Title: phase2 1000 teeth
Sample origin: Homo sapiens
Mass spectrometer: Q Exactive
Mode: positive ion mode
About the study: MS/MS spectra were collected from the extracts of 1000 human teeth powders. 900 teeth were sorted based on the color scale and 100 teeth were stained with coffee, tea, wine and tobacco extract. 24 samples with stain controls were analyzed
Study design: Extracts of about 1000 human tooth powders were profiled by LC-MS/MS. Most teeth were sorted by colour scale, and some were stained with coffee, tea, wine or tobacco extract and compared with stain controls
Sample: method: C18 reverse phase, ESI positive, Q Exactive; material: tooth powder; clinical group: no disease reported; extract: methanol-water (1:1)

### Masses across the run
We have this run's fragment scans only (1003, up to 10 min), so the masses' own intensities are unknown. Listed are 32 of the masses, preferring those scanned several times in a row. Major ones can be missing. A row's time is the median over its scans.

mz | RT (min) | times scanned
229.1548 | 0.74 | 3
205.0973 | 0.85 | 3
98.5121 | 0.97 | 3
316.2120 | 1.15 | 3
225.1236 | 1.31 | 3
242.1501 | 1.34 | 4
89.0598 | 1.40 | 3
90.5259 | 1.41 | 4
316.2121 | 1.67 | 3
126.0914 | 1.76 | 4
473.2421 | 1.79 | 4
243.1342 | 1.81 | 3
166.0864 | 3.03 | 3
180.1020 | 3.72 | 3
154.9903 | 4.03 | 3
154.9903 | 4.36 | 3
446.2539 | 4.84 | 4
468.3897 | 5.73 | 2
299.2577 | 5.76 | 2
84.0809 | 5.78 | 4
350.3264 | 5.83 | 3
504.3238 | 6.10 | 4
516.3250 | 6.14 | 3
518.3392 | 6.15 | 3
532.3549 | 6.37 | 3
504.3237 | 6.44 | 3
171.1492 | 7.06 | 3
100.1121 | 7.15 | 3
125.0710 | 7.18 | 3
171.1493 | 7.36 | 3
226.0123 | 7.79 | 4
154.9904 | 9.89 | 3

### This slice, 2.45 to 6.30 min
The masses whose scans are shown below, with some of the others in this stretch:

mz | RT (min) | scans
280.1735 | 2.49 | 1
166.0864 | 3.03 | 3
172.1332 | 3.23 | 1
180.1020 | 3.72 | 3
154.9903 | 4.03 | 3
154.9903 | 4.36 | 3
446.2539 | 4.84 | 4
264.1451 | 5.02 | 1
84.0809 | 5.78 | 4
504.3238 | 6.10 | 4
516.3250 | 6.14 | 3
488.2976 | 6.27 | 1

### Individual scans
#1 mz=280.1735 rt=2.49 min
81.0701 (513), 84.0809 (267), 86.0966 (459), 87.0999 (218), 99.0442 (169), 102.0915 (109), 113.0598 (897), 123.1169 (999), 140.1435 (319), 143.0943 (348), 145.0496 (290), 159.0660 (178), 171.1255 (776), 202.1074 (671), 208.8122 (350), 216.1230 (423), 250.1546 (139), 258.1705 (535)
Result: Fragments with one fitting formula: 140.1435 C9H18N+, 123.1169 C9H15+, 102.0915 C5H12NO+, 86.0966 C5H12N+, 84.0809 C5H10N+, 81.0701 C6H9+.

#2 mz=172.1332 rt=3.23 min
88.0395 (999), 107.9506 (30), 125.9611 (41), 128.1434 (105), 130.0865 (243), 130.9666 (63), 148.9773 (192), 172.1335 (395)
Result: Likely formula C9H17NO2 ([M+H]+, ion C9H18NO2+). Estimated probability 0.81.
Peak formulas, by exact mass:
172.1335 C9H18NO2+ precursor
130.0865 C6H12NO2+
128.1434 C8H18N+
88.0395 C3H6NO2+

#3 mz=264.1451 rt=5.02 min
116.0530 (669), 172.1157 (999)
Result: Tentative composition C12H26NOS2+. Estimated probability 0.71.
Candidates for C12H25NOS2 [M+H]+, with the chance of each:
1-methoxyethyl N,N-dibutylcarbamodithioate, CCCCN(CCCC)C(=S)SC(C)OC: 17%
2-hydroxypropyl N,N-dibutylcarbamodithioate, CCCCN(CCCC)C(=S)SCC(C)O: 7%
none of these: 76%
Peak formulas, by exact mass:
172.1157 C9H18NS+
116.0530 C5H10NS+

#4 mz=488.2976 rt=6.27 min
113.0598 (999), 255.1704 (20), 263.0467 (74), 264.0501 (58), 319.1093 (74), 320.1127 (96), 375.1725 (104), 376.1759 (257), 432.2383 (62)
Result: Tentative composition C26H43NNaO6+. Another ion of the same compound would help confirm this. Estimated probability 0.68.
Peak formulas, by exact mass:
113.0598 C6H9O2+

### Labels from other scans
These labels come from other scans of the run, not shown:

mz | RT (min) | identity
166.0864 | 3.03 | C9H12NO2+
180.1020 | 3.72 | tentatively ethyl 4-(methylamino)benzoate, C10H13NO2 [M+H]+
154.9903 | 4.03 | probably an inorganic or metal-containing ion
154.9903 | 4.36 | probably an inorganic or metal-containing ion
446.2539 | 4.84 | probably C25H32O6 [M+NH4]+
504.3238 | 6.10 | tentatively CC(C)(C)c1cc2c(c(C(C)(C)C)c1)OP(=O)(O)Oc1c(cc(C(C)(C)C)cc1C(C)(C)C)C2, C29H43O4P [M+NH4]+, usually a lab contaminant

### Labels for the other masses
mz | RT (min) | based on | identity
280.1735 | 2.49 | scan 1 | unlabelled
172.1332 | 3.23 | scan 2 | probably C9H17NO2 [M+H]+
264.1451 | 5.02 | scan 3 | tentatively C12H26NOS2+
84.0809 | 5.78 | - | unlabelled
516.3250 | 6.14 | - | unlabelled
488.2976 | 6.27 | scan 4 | tentatively C26H43NNaO6+